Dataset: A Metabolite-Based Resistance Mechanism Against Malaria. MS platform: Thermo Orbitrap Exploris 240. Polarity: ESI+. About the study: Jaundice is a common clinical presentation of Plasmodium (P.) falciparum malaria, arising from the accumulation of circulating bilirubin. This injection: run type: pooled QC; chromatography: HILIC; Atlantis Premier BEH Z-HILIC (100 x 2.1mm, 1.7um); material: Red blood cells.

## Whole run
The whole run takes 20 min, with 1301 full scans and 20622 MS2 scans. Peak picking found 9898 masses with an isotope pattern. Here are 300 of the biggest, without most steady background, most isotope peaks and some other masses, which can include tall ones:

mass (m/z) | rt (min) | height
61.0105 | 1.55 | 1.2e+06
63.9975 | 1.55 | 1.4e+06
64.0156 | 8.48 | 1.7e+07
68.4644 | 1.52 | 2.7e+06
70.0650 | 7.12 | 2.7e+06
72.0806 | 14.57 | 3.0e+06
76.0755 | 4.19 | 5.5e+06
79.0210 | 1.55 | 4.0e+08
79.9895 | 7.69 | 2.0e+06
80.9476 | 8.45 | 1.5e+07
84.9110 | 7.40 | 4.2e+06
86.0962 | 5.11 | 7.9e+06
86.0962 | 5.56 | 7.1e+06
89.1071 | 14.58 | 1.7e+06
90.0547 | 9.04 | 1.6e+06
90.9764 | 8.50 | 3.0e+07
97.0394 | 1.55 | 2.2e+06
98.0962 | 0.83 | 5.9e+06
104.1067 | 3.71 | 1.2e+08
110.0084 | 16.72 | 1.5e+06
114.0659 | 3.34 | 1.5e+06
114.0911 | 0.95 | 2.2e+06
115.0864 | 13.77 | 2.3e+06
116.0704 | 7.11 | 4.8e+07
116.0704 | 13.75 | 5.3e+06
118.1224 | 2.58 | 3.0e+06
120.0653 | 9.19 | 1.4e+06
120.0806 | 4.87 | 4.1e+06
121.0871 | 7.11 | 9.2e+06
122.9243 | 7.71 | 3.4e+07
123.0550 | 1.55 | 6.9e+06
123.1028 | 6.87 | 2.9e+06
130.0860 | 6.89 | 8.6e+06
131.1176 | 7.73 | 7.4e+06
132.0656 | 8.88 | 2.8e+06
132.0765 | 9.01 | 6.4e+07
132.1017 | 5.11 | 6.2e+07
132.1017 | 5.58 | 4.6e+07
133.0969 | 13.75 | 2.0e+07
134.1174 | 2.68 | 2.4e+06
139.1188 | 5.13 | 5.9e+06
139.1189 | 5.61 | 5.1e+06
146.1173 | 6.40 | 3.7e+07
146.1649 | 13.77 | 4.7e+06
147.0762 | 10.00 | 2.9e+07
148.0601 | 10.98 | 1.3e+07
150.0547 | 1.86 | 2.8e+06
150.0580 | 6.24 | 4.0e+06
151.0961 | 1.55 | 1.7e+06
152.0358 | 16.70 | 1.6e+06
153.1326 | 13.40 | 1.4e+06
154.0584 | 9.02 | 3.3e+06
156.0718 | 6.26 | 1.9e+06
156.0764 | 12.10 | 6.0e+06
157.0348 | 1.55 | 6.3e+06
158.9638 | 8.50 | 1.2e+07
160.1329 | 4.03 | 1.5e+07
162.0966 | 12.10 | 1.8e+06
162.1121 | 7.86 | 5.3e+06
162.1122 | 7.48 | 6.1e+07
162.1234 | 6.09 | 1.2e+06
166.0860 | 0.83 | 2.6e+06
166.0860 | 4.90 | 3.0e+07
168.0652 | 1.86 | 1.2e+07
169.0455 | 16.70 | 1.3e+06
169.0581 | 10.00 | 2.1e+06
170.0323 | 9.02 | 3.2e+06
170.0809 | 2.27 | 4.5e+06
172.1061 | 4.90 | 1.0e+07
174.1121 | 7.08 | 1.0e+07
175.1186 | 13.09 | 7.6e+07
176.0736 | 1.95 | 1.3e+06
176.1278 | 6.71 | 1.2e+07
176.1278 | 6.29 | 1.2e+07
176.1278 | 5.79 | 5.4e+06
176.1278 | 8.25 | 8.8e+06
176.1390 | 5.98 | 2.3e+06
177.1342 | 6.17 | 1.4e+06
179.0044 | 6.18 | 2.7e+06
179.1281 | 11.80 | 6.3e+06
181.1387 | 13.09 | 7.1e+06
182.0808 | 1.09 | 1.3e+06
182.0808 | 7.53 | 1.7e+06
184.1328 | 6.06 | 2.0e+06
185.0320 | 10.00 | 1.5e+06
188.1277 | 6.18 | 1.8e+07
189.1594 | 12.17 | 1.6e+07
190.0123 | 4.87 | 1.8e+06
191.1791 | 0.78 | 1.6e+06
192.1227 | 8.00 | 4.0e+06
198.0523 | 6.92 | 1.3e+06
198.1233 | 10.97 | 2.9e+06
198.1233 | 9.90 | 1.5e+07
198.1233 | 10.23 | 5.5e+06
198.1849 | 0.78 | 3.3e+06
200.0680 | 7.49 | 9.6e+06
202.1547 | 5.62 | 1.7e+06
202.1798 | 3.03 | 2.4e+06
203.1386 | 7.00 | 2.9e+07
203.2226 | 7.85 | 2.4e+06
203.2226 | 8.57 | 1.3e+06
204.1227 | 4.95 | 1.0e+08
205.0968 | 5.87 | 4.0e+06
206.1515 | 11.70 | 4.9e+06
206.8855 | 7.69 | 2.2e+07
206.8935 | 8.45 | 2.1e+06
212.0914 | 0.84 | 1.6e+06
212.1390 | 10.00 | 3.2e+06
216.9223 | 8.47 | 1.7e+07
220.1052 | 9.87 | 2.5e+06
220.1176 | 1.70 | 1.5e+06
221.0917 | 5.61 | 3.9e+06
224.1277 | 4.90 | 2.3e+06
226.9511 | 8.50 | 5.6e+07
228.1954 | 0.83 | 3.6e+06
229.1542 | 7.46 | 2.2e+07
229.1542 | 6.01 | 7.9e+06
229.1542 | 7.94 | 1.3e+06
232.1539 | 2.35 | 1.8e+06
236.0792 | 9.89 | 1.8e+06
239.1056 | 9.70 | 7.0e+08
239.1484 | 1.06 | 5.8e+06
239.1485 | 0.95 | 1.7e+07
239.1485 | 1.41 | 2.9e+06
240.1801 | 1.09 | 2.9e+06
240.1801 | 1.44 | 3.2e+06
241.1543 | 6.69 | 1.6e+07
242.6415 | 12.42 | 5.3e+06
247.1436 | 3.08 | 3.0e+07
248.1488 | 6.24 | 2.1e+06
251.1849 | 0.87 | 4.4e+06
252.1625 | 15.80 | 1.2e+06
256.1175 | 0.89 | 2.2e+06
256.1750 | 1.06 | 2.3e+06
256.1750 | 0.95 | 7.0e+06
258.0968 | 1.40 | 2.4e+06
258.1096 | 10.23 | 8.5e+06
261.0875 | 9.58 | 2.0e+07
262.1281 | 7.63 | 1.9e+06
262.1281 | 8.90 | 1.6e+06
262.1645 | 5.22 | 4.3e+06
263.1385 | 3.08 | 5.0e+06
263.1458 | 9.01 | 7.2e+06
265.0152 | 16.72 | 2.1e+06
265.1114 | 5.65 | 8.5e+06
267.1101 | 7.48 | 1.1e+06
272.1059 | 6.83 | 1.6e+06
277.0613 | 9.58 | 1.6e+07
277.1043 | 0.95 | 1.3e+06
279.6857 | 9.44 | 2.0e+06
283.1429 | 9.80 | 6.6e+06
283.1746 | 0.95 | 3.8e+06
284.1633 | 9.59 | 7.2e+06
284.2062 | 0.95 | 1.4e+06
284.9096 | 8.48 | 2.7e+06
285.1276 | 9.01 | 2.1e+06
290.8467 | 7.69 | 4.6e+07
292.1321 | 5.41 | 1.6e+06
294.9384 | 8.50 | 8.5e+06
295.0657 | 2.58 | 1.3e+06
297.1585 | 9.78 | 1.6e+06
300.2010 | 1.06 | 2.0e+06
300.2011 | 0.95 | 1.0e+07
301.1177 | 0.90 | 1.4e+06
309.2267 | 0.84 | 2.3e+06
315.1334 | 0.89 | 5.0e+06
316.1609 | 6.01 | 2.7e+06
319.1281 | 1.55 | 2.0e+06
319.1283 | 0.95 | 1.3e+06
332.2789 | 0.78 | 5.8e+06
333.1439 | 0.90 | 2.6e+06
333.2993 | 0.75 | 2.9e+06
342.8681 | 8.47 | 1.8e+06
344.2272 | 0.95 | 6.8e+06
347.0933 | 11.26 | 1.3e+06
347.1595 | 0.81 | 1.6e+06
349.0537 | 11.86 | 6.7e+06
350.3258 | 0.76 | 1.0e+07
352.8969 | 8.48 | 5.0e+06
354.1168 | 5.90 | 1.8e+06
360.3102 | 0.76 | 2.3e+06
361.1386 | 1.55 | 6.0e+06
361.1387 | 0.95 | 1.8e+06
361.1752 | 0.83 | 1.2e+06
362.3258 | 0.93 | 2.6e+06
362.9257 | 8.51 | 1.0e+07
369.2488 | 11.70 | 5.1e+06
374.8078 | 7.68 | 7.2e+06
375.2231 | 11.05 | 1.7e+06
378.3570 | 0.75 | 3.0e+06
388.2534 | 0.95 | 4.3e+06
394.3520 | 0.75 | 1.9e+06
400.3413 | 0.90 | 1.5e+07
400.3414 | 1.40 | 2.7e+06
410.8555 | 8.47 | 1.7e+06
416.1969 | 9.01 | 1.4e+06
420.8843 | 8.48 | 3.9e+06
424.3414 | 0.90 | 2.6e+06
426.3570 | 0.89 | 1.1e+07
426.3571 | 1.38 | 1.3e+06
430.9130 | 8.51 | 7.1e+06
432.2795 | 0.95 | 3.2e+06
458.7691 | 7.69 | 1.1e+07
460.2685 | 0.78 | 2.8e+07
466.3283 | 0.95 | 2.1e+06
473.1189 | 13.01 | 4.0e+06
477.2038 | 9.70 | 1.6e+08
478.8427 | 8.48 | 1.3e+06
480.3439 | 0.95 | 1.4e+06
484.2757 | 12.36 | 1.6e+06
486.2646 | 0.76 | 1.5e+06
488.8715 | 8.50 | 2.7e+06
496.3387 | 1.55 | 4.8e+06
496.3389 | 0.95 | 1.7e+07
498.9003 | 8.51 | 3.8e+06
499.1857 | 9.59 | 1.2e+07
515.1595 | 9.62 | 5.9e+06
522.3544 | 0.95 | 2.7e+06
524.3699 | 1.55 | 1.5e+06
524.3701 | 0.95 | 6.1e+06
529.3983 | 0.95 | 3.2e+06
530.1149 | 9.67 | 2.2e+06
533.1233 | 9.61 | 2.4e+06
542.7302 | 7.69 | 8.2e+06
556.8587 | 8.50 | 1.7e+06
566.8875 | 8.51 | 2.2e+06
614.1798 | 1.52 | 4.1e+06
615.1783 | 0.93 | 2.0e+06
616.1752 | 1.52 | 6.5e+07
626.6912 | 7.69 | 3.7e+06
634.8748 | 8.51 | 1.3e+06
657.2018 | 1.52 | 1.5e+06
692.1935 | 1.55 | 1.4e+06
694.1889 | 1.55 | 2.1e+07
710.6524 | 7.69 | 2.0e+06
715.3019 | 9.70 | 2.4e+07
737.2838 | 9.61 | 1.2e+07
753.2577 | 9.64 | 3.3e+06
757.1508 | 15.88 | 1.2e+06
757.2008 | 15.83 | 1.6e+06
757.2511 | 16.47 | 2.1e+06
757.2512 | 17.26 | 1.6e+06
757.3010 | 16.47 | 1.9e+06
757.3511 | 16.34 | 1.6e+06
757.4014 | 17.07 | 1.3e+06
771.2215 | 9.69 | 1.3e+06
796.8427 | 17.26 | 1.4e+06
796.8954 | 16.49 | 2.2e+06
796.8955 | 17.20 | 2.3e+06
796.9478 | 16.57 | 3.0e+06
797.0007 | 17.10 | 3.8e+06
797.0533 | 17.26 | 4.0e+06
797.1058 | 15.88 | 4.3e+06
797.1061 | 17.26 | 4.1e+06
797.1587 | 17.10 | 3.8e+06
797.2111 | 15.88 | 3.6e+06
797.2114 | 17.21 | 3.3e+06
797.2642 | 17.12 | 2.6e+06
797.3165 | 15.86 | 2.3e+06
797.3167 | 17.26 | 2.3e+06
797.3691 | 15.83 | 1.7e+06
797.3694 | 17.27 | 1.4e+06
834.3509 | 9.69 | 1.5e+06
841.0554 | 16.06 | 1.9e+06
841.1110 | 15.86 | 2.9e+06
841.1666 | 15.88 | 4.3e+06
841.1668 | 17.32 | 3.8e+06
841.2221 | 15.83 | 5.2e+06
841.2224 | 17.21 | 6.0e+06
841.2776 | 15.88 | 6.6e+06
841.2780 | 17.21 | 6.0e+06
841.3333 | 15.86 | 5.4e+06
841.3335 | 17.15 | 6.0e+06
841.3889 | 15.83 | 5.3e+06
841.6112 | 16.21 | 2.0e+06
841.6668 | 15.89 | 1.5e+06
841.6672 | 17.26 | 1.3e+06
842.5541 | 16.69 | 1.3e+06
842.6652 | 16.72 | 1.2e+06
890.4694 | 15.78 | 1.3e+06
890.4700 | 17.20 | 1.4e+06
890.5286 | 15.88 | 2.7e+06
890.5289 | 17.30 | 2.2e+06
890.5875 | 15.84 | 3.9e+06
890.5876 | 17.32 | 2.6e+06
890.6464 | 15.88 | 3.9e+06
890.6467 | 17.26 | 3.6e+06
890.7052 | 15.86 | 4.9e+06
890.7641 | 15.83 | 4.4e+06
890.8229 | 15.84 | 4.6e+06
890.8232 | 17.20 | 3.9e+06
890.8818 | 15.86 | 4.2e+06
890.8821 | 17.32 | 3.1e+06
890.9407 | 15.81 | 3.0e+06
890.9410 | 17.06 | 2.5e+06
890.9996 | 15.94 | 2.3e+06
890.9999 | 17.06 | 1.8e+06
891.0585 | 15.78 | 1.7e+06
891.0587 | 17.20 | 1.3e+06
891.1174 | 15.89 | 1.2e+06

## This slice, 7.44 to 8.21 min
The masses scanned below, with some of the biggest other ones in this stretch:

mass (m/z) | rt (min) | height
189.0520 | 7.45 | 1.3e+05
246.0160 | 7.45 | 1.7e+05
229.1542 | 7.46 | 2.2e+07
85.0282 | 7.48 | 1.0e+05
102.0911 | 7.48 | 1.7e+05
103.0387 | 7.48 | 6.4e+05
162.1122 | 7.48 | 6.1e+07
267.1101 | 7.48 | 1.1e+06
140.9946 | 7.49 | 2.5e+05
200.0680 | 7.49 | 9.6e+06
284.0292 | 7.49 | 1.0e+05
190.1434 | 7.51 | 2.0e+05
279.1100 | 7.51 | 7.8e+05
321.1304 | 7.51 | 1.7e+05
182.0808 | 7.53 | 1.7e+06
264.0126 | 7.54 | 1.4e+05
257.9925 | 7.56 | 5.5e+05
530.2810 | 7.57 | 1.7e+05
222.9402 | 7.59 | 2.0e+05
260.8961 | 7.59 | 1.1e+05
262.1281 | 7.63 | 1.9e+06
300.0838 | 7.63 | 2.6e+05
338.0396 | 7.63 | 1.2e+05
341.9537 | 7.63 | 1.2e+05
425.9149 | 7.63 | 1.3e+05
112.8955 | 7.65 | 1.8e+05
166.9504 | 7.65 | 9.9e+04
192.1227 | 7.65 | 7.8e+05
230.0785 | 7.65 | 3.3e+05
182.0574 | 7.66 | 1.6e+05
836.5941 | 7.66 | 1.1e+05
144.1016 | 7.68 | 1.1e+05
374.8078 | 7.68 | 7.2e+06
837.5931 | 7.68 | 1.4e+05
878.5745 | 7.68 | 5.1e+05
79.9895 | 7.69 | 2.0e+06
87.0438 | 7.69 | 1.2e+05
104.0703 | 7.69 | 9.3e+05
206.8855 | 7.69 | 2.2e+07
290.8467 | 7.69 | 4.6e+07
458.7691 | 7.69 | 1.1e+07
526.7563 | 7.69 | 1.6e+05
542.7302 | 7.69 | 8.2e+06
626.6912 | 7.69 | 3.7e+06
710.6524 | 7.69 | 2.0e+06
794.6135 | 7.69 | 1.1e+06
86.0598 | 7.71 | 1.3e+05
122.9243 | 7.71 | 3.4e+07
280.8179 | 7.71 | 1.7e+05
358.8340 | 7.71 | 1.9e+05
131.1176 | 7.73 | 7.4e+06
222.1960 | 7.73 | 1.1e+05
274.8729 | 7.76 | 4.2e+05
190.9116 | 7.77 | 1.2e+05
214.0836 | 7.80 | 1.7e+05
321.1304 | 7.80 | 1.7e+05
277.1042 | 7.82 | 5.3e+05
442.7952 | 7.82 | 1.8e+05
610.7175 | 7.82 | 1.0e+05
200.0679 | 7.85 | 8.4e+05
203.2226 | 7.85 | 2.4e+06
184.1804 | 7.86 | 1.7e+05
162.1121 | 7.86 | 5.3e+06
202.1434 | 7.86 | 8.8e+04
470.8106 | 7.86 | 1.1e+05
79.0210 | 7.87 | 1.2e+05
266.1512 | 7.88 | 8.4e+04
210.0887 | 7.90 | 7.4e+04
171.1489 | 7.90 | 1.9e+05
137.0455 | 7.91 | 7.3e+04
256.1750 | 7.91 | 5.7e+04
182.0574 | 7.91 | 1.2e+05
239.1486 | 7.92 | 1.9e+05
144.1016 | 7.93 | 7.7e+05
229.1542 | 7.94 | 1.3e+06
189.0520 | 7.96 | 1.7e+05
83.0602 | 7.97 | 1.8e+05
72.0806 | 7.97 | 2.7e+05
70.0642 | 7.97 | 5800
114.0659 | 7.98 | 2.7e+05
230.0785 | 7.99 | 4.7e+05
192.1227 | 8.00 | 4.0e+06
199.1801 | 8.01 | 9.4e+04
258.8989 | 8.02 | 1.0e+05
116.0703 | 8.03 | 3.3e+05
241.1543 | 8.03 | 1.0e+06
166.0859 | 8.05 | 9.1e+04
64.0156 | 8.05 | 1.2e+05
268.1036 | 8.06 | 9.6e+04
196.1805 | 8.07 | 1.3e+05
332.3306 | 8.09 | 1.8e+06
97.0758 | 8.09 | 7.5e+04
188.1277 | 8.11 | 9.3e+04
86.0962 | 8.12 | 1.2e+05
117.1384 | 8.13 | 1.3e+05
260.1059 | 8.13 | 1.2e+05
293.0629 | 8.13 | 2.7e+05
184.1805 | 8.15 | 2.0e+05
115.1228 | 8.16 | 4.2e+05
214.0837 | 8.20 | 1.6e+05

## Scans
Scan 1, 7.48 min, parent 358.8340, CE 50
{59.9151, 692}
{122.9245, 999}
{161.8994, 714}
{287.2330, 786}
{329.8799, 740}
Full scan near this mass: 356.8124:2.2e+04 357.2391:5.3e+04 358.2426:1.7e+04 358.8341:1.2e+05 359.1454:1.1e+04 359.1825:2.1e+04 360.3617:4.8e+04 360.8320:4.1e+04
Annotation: Likely inorganic or metal-containing ion.

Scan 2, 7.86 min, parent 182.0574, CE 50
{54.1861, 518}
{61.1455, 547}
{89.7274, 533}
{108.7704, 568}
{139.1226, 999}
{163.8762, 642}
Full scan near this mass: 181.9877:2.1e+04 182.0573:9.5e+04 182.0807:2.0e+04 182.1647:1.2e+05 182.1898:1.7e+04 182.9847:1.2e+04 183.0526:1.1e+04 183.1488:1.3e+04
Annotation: Ion formula C7H13KNO2+; adduct and structure open. Another ion of the same compound would help confirm this. Some main peaks are unassigned, so the spectrum may be mixed. The spectrum may be mixed.

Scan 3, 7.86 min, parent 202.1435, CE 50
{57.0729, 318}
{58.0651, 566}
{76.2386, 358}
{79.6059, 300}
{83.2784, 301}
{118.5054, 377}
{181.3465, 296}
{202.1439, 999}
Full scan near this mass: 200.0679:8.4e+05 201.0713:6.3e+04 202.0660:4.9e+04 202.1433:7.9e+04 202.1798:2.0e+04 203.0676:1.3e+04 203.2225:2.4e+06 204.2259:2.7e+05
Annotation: Ion formula C10H20NO3+; adduct and structure open. A better scan would help confirm this. Some main peaks are unassigned, so the spectrum may be mixed. The spectrum may be mixed.

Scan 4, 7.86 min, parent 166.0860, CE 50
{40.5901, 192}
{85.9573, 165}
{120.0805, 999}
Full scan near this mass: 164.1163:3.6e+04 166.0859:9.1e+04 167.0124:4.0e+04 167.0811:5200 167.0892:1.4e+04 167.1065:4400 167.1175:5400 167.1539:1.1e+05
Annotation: C9H12NO2+; most likely C9H11NO2 as [M+H]+. No structure assigned. A better scan would help confirm this.
Assigned peaks:
120.0805 = C8H10N+
Chance of each structure for C9H11NO2 [M+H]+:
Phenylalanine, NC(Cc1ccccc1)C(=O)O (13%)
other (87%)

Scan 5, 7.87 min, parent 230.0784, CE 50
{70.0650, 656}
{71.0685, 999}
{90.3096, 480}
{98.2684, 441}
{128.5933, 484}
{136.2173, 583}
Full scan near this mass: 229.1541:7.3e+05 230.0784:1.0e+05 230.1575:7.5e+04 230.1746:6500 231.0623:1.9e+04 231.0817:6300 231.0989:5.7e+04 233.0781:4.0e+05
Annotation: Ion formula C8H17KNO4+; adduct and structure open. Another ion of the same compound would help confirm this. Some main peaks are unassigned, so the spectrum may be mixed.

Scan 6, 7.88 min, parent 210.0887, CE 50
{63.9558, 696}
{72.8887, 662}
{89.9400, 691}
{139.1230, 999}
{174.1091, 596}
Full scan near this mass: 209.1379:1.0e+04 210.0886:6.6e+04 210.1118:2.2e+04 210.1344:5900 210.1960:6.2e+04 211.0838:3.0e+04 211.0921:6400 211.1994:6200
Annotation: Best ion formula, uncertain: C9H17KNO2+. Another ion of the same compound would help confirm this. Some main peaks are unassigned, so the spectrum may be mixed. The spectrum may be mixed.

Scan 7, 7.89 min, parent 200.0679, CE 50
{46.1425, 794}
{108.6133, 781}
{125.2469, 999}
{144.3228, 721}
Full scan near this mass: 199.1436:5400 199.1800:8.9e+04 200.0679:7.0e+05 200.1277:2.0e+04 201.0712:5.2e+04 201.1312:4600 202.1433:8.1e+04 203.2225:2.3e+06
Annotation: Ion formula C7H15KNO3+; adduct and structure open. Another ion of the same compound would help confirm this. Some main peaks are unassigned, so the spectrum may be mixed.

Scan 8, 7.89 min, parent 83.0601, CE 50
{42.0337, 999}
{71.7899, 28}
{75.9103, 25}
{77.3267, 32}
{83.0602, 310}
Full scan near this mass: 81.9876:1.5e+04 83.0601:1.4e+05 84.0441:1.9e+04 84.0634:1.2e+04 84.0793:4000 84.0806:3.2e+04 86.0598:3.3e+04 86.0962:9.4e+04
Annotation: Ion formula C4H7N2+; adduct and structure open. A better scan would help confirm this.
Assigned peaks:
83.0602 = C4H7N2+ (precursor)
42.0337 = C2H4N+

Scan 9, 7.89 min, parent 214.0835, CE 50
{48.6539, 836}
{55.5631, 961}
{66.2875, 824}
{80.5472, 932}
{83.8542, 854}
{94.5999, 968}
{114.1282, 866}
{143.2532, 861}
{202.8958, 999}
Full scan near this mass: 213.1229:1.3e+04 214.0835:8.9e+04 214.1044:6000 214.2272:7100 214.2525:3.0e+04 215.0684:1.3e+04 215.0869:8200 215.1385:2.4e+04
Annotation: Ion formula C8H17KNO3+; adduct and structure open. Another ion of the same compound would help confirm this. Some main peaks are unassigned, so the spectrum may be mixed.

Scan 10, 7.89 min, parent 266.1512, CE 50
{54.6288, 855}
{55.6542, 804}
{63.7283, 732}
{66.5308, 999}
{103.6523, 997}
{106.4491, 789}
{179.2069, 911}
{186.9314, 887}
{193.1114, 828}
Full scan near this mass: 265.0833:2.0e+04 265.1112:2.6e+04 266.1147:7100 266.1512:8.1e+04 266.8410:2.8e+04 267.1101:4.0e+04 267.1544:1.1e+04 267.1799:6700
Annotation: Ion formula C13H25KNO2+; adduct and structure open. Another ion of the same compound would help confirm this. Some main peaks are unassigned, so the spectrum may be mixed.

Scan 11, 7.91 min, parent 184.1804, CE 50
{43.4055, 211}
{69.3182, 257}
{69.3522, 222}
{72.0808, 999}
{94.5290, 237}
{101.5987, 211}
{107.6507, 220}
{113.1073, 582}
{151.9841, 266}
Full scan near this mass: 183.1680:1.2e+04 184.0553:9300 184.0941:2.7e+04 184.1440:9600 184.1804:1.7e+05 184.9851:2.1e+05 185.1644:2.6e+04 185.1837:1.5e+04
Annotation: C10H22N3+; most likely C10H21N3 as [M+H]+. No structure assigned. Some main peaks are unassigned, so the spectrum may be mixed.

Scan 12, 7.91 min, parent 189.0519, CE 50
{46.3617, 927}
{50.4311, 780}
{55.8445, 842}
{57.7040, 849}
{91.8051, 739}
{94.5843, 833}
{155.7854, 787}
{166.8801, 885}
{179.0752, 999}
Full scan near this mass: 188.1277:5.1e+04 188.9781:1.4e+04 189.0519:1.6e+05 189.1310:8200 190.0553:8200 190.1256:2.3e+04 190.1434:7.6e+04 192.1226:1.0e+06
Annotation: Best ion formula, uncertain: C6H14KO4+. Another ion of the same compound would help confirm this. Some main peaks are unassigned, so the spectrum may be mixed.

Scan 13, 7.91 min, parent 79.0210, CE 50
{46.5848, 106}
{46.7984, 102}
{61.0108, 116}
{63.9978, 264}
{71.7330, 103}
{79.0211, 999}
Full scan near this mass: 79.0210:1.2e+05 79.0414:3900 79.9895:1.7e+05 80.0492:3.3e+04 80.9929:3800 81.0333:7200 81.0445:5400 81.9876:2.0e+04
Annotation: Best structure, with high confidence: Dimethyl sulfoxide, C[S+](C)[O-] (C2H6OS, [M+H]+).
Assigned peaks:
79.0211 = C2H7OS+ (precursor)
61.0108 = C2H5S+
Chance of each structure for C2H6OS [M+H]+:
Dimethyl sulfoxide, C[S+](C)[O-] (90%)
other (10%)

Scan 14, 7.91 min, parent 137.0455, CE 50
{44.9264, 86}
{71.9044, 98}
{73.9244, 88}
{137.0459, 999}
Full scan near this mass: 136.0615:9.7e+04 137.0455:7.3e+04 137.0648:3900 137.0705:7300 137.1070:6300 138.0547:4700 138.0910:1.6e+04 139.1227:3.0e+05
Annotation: Best ion formula, uncertain: C5H5N4O+. A better scan would help confirm this.

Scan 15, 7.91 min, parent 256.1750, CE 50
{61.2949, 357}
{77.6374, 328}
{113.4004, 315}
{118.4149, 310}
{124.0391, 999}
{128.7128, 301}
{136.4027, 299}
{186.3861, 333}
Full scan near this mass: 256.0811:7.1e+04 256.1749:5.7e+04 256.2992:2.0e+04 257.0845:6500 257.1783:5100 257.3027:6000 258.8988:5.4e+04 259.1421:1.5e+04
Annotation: Ion formula C10H26NO6+; adduct and structure open. Another ion of the same compound would help confirm this. Some main peaks are unassigned, so the spectrum may be mixed. The spectrum may be mixed.

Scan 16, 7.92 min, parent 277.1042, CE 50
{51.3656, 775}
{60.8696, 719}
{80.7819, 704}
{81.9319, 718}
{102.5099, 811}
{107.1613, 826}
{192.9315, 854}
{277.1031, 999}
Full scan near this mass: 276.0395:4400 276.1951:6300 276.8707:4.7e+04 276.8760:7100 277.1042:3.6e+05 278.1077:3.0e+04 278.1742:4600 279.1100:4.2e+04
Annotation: Ion formula C10H22KO6+; adduct and structure open. Another ion of the same compound would help confirm this. Some main peaks are unassigned, so the spectrum may be mixed.

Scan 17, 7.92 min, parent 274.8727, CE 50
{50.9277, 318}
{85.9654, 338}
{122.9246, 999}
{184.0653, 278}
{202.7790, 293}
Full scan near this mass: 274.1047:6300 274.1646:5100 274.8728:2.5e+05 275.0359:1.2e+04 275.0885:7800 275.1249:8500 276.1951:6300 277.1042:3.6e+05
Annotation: Likely inorganic or metal-containing ion.

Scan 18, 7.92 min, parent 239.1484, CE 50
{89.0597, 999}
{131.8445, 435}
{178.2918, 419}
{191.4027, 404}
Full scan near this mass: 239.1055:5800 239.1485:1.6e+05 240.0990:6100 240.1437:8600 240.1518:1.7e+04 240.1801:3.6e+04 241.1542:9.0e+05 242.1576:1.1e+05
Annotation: Ion formula C10H23O6+; adduct and structure open. A better scan would help confirm this. Some main peaks are unassigned, so the spectrum may be mixed.

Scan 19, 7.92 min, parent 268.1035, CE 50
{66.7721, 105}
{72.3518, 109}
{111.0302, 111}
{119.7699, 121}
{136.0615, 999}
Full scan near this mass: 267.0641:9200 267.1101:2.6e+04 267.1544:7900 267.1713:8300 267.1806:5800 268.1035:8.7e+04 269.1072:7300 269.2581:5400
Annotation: Ion formula C10H14N5O4+; adduct and structure open. A better scan would help confirm this.
Assigned peaks:
136.0615 = C5H6N5+
Chance of each structure for C10H13N5O4 [M+H]+:
2-(hydroxymethyl)-5-(2-imino-1H-purin-9-yl)oxolane-3,4-diol, N=c1nc2c(c[nH]1)ncn2C1OC(CO)C(O)C1O (21%)
Adenosine, Nc1ncnc2c1ncn2C1OC(CO)C(O)C1O (5%)
2-(6-aminopurin-9-yl)oxane-3,4,5-triol, Nc1ncnc2c1ncn2C1OCC(O)C(O)C1O (3%)
other (71%)

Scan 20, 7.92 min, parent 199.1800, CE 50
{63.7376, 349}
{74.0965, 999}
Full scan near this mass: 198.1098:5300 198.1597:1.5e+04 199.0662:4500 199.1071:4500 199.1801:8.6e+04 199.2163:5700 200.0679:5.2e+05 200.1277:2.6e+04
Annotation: C11H23N2O+; most likely C11H22N2O as [M+H]+. No structure assigned. A better scan would help confirm this.
Assigned peaks:
74.0965 = C4H12N+
Chance of each structure for C11H22N2O [M+H]+:
3-cyclohexyl-1,1-diethylurea, CCN(CC)C(=O)NC1CCCCC1 (18%)
other (82%)

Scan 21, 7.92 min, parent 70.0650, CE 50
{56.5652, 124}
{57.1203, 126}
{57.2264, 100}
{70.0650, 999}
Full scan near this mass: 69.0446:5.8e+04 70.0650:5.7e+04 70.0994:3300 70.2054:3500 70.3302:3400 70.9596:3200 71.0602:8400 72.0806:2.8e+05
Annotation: Ion formula C4H8N+; adduct and structure open. Possibly formed in the source.

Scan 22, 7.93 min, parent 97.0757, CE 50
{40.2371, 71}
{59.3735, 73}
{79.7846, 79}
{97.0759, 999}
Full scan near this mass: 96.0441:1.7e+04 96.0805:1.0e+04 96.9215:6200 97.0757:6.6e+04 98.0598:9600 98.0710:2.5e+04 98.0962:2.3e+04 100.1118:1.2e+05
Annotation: Ion formula C5H9N2+; adduct and structure open. A better scan would help confirm this.

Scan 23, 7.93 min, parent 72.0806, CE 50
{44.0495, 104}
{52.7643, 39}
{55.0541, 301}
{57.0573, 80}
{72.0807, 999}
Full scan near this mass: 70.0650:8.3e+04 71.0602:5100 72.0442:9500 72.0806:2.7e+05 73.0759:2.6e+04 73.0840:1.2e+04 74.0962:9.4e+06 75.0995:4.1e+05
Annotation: C4H10N+; most likely C4H9N as [M+H]+. No structure assigned.
Assigned peaks:
72.0807 = C4H10N+ (precursor)
55.0541 = C4H7+
44.0495 = C2H6N+
Chance of each structure:
Pyrrolidine, C1CCNC1 as [M+H]+ (21%)
1-amino-2-methylpropan-2-ol, CC(C)(O)CN as [M+H-H2O]+ (5%)
other (74%)

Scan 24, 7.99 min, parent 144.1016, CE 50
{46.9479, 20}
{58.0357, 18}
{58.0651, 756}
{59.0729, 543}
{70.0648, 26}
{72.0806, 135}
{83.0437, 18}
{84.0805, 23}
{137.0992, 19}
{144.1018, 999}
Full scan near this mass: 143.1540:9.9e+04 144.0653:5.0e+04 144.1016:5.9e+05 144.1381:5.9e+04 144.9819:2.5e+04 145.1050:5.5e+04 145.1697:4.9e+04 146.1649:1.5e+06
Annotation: Ion formula C7H14NO2+; adduct and structure open.
Assigned peaks:
144.1018 = C7H14NO2+ (precursor)
72.0806 = C4H10N+
58.0651 = C3H8N+

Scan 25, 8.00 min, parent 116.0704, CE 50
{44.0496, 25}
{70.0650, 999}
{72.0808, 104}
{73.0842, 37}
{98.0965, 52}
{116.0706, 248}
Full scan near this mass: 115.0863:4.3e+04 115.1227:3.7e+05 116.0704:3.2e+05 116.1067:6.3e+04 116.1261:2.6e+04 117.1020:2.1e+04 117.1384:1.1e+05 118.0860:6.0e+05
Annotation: Best structure, with high confidence: Proline, O=C(O)C1CCCN1 (C5H9NO2, [M+H]+). Class: Carboxylic acids and derivatives.
Assigned peaks:
116.0706 = C5H10NO2+ (precursor)
72.0808 = C4H10N+
70.0650 = C4H8N+ pyrrolinium (proline/pyrrolidine immonium)
Chance of each structure for C5H9NO2 [M+H]+:
Proline, O=C(O)C1CCCN1 (96%)
other (4%)

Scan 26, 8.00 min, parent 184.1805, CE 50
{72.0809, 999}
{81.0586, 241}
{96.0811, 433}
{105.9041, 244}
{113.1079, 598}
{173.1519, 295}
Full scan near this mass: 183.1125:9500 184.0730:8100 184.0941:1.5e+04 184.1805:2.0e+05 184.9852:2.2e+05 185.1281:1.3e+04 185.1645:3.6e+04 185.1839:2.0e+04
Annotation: Ion formula C10H22N3+; adduct and structure open.
Assigned peaks:
113.1079 = C6H13N2+
96.0811 = C6H10N+
72.0809 = C4H10N+

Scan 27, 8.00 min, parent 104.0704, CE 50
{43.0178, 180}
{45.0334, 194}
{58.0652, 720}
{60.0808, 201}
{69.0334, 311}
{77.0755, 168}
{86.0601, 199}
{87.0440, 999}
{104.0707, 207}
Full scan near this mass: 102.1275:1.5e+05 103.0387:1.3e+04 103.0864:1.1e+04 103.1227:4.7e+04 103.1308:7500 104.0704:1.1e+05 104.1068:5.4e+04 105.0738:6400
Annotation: Formula C4H9NO2, ion [M+H]+. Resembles gamma-Aminobutyric acid (NCCCC(=O)O) but not peak for peak; possibly an isomer. (Carboxylic acids and derivatives).
Assigned peaks:
104.0707 = C4H10NO2+ (precursor)
87.0440 = C4H7O2+
86.0601 = C4H8NO+
69.0334 = C4H5O+
58.0652 = C3H8N+
45.0334 = C2H5O+
43.0178 = C2H3O+

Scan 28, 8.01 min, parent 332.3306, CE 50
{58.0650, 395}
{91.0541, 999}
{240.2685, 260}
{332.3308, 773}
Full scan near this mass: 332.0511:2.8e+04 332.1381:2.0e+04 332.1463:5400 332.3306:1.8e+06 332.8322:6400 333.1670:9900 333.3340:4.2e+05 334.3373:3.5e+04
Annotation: Ion formula C23H42N+; adduct and structure open. Class: Benzene and substituted derivatives.
Assigned peaks:
332.3308 = C23H42N+ (precursor)
240.2685 = C16H34N+
91.0541 = C7H7+
58.0650 = C3H8N+

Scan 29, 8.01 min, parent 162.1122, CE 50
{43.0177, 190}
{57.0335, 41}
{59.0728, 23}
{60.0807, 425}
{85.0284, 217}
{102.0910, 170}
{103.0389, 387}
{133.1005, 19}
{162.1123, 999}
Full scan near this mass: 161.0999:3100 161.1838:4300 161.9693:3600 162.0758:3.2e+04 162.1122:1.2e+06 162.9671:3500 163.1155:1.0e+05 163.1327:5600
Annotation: Ion formula C7H16NO3+; adduct and structure open. Class: Organonitrogen compounds.
Assigned peaks:
162.1123 = C7H16NO3+ (precursor)
103.0389 = C4H7O3+
102.0910 = C5H12NO+
85.0284 = C4H5O2+
60.0807 = C3H10N+
57.0335 = C3H5O+
43.0177 = C2H3O+

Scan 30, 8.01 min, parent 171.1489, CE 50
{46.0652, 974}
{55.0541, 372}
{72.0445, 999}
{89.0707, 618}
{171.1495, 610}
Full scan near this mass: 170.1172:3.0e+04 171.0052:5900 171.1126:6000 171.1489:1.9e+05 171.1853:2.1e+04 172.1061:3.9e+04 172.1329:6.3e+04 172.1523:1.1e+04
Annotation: Best structure, with high confidence: 3-Cyclohexyl-1,1-dimethylurea, CN(C)C(=O)NC1CCCCC1 (C9H18N2O, [M+H]+). Class: Organic carbonic acids and derivatives.
Assigned peaks:
171.1495 = C9H19N2O+ (precursor)
89.0707 = C3H9N2O+
72.0445 = C3H6NO+
55.0541 = C4H7+
46.0652 = C2H8N+
Chance of each structure for C9H18N2O [M+H]+:
3-Cyclohexyl-1,1-dimethylurea, CN(C)C(=O)NC1CCCCC1 (92%)
other (8%)

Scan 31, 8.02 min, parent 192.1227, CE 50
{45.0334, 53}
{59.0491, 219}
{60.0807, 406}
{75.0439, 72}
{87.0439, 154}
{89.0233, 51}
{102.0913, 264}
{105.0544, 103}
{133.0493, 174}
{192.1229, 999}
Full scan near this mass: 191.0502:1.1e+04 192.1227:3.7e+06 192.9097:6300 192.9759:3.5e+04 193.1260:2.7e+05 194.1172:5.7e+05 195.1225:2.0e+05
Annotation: C8H18NO4+; most likely C8H18NO4 as [M]+. No structure assigned.
Assigned peaks:
192.1229 = C8H18NO4+ (precursor)
133.0493 = C5H9O4+
105.0544 = C4H9O3+
102.0913 = C5H12NO+
89.0233 = C3H5O3+
87.0439 = C4H7O2+
75.0439 = C3H7O2+
60.0807 = C3H10N+
59.0491 = C3H7O+
45.0334 = C2H5O+
Chance of each structure for C8H18NO4 [M]+:
COC(C(=O)O)C(O)C[N+](C)(C)C (in silico) (15%)
COC(=O)C(O)C(O)C[N+](C)(C)C (in silico) (4%)
other (81%)

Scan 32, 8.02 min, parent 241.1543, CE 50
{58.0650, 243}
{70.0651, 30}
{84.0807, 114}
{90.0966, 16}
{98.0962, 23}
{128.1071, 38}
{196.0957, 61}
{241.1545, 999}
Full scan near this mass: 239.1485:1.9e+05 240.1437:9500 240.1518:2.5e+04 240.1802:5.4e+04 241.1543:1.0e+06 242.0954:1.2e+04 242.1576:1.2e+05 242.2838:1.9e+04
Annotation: Ion formula C12H21N2O3+; adduct and structure open. Class: Carboxylic acids and derivatives.
Assigned peaks:
241.1545 = C12H21N2O3+ (precursor)
196.0957 = C10H14NO3+
128.1071 = C7H14NO+
98.0962 = C6H12N+
84.0807 = C5H10N+
70.0651 = C4H8N+
58.0650 = C3H8N+

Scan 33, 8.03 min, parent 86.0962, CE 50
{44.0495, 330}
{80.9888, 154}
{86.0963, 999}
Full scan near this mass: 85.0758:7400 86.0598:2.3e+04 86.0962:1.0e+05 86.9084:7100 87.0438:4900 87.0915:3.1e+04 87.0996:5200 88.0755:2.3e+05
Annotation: Ion formula C5H12N+; adduct and structure open. Possibly formed in the source.
Assigned peaks:
86.0963 = C5H12N+ (precursor)
44.0495 = C2H6N+

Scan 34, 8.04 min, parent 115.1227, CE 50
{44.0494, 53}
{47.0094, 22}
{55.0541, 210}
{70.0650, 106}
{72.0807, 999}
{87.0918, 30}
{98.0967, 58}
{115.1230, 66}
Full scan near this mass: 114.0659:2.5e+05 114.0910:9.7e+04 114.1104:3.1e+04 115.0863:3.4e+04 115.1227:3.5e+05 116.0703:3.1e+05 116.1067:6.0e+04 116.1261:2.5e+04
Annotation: C6H15N2+; most likely C6H14N2 as [M+H]+. No structure assigned.
Assigned peaks:
115.1230 = C6H15N2+ (precursor)
98.0967 = C6H12N+
72.0807 = C4H10N+
70.0650 = C4H8N+
55.0541 = C4H7+
44.0494 = C2H6N+
Chance of each structure for C6H14N2 [M+H]+:
2,4,5-trimethylimidazolidine, CC1NC(C)C(C)N1 (5%)
2-methyl-1,3-diazepane, CC1NCCCCN1 (4%)
N'-ethenylbutane-1,4-diamine, C=CNCCCCN (4%)
2-(aziridin-1-yl)-2-methylpropan-1-amine, CC(C)(CN)N1CC1 (3%)
other (84%)

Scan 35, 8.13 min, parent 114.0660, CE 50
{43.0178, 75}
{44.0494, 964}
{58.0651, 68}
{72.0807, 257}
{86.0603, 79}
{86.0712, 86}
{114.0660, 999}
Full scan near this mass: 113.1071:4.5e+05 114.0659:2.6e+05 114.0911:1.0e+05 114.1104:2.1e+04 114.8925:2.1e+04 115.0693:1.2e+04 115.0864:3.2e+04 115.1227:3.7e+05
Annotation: Likely Creatinine, CN1CC(=O)NC1=N (C4H7N3O, [M+H]+). Class: Carboxylic acids and derivatives.
Assigned peaks:
114.0660 = C4H8N3O+ (precursor)
86.0712 = C3H8N3+
58.0651 = C3H8N+
44.0494 = C2H6N+
43.0178 = C2H3O+
Chance of each structure for C4H7N3O [M+H]+:
Creatinine, CN1CC(=O)NC1=N (87%)
other (13%)

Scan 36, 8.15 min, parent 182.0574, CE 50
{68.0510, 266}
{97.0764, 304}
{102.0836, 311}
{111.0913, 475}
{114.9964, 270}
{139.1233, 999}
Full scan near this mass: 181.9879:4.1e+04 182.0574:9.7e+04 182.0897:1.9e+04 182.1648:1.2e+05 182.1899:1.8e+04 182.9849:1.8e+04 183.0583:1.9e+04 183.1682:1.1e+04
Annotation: Ion formula C7H13KNO2+; adduct and structure open. Another ion of the same compound would help confirm this. Some main peaks are unassigned, so the spectrum may be mixed. The spectrum may be mixed.

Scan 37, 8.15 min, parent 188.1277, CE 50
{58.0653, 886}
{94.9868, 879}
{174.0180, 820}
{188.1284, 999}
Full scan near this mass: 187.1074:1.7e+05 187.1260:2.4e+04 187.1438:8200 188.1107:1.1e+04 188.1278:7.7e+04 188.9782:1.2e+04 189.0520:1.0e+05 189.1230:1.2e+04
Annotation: C9H18NO3+; most likely C9H17NO3 as [M+H]+. No structure assigned.

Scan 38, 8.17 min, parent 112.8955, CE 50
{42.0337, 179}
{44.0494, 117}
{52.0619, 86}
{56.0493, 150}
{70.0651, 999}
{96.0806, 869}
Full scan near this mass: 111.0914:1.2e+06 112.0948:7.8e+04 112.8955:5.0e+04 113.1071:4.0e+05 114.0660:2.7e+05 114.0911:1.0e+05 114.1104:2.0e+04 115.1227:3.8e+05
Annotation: Unknown. The spectrum may be mixed.

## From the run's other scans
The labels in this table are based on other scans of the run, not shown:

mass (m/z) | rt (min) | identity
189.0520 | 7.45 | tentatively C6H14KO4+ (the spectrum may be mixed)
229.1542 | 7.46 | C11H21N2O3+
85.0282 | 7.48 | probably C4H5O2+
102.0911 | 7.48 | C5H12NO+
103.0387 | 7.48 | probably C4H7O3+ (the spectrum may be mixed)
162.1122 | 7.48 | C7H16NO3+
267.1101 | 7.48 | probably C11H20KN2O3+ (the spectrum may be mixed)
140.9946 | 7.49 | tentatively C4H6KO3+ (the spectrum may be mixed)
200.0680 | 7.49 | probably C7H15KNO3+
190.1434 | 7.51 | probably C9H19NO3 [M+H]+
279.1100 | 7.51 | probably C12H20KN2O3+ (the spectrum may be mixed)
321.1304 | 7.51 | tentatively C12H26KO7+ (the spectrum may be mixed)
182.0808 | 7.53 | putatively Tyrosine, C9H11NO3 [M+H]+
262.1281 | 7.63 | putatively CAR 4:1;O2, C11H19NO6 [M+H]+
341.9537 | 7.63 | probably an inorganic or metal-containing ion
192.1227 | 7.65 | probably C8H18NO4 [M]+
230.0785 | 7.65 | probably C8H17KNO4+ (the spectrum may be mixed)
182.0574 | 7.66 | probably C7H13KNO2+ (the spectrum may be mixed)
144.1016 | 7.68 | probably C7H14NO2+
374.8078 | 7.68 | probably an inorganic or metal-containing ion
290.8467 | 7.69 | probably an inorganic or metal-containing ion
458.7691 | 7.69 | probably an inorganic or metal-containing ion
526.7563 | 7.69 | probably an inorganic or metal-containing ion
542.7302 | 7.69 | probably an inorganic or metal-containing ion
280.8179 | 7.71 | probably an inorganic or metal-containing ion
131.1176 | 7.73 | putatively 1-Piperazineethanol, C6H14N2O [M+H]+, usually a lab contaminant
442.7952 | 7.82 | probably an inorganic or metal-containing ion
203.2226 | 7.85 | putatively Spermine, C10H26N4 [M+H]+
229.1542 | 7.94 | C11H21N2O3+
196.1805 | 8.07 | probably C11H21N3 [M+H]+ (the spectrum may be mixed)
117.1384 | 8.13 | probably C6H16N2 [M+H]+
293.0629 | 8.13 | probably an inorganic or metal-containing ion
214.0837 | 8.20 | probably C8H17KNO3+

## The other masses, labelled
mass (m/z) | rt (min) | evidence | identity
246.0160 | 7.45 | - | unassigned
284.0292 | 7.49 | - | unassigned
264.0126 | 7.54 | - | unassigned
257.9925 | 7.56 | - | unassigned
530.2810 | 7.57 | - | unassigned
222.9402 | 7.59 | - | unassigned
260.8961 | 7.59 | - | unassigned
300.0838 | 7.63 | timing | probably [M+K]+ of the molecule that gives 262.1281 (putatively CAR 4:1;O2)
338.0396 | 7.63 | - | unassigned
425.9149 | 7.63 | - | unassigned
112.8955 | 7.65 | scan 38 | unassigned
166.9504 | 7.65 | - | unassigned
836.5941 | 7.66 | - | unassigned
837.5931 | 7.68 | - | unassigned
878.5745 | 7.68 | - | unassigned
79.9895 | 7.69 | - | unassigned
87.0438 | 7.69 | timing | probably [M+H-NH3]+ of the molecule that gives 104.0703 (tentatively gamma-Aminobutyric acid or an isomer)
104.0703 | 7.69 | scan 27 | tentatively gamma-Aminobutyric acid or an isomer, C4H9NO2 [M+H]+
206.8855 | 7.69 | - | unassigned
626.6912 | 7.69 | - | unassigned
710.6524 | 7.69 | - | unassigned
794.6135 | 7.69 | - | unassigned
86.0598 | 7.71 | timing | probably [M+H-H2O]+ of the molecule that gives 104.0703 (tentatively gamma-Aminobutyric acid or an isomer)
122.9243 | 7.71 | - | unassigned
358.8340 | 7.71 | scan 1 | probably an inorganic or metal-containing ion
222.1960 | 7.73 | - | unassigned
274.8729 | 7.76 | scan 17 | probably an inorganic or metal-containing ion
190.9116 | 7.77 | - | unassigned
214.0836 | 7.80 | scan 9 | probably C8H17KNO3+ (the spectrum may be mixed)
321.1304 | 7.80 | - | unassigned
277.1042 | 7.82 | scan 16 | probably C10H22KO6+ (the spectrum may be mixed)
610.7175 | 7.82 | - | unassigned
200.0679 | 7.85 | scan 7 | probably C7H15KNO3+ (the spectrum may be mixed)
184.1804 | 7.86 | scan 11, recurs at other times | probably C10H21N3 [M+H]+ (the spectrum may be mixed) (perhaps background, or a peak's tail)
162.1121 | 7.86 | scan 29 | C7H16NO3+
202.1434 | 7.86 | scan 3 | probably C10H20NO3+ (the spectrum may be mixed)
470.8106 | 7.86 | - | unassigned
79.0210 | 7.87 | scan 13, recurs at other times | Dimethyl sulfoxide, C2H6OS [M+H]+, usually a lab contaminant (perhaps background, or a peak's tail)
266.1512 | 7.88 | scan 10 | probably C13H25KNO2+ (the spectrum may be mixed)
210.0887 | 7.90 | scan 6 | tentatively C9H17KNO2+ (the spectrum may be mixed)
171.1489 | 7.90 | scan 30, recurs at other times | 3-Cyclohexyl-1,1-dimethylurea, C9H18N2O [M+H]+ (perhaps background, or a peak's tail)
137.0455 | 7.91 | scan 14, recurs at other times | tentatively C5H5N4O+ (perhaps background, or a peak's tail)
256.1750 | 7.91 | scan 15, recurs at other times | probably C10H26NO6+ (the spectrum may be mixed) (perhaps background, or a peak's tail)
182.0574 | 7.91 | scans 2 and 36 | probably C7H13KNO2+ (the spectrum may be mixed)
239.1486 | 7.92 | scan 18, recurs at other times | probably C10H23O6+ (the spectrum may be mixed) (perhaps background, or a peak's tail)
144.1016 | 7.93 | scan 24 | C7H14NO2+
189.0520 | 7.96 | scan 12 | tentatively C6H14KO4+ (the spectrum may be mixed)
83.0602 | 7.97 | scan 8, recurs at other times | probably C4H7N2+ (perhaps background, or a peak's tail)
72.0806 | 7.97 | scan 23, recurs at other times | probably C4H9N [M+H]+ (perhaps background, or a peak's tail)
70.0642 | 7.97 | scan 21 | probably C4H8N+
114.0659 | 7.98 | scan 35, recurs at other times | likely Creatinine, C4H7N3O [M+H]+ (perhaps background, or a peak's tail)
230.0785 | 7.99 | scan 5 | probably C8H17KNO4+ (the spectrum may be mixed)
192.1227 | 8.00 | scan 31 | probably C8H18NO4 [M]+
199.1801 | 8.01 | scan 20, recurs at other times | probably C11H22N2O [M+H]+ (perhaps background, or a peak's tail)
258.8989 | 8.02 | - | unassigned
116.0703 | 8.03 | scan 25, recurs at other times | Proline, C5H9NO2 [M+H]+ (perhaps background, or a peak's tail)
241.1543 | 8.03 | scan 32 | C12H21N2O3+
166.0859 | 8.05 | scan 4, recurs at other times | probably C9H11NO2 [M+H]+ (perhaps background, or a peak's tail)
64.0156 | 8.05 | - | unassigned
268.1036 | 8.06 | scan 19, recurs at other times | probably C10H14N5O4+ (perhaps background, or a peak's tail)
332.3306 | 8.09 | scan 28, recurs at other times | C23H42N+ (perhaps background, or a peak's tail)
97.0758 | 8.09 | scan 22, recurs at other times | probably C5H9N2+ (perhaps background, or a peak's tail)
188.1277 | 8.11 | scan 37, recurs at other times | probably C9H17NO3 [M+H]+ (perhaps background, or a peak's tail)
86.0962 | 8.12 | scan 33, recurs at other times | C5H12N+ (perhaps background, or a peak's tail)
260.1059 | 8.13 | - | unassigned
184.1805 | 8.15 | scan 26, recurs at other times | C10H22N3+ (perhaps background, or a peak's tail)
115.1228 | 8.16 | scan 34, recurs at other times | probably C6H14N2 [M+H]+ (perhaps background, or a peak's tail)

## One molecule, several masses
- At 7.63 min, 2 masses probably come from one molecule, putatively CAR 4:1;O2 (C11H19NO6): 262.1281 [M+H]+ and 300.0838 [M+K]+.
- At 7.69 min, 3 masses probably come from one molecule, tentatively gamma-Aminobutyric acid or an isomer (C4H9NO2): 104.0703 [M+H]+, 86.0598 [M+H-H2O]+ and 87.0438 [M+H-NH3]+.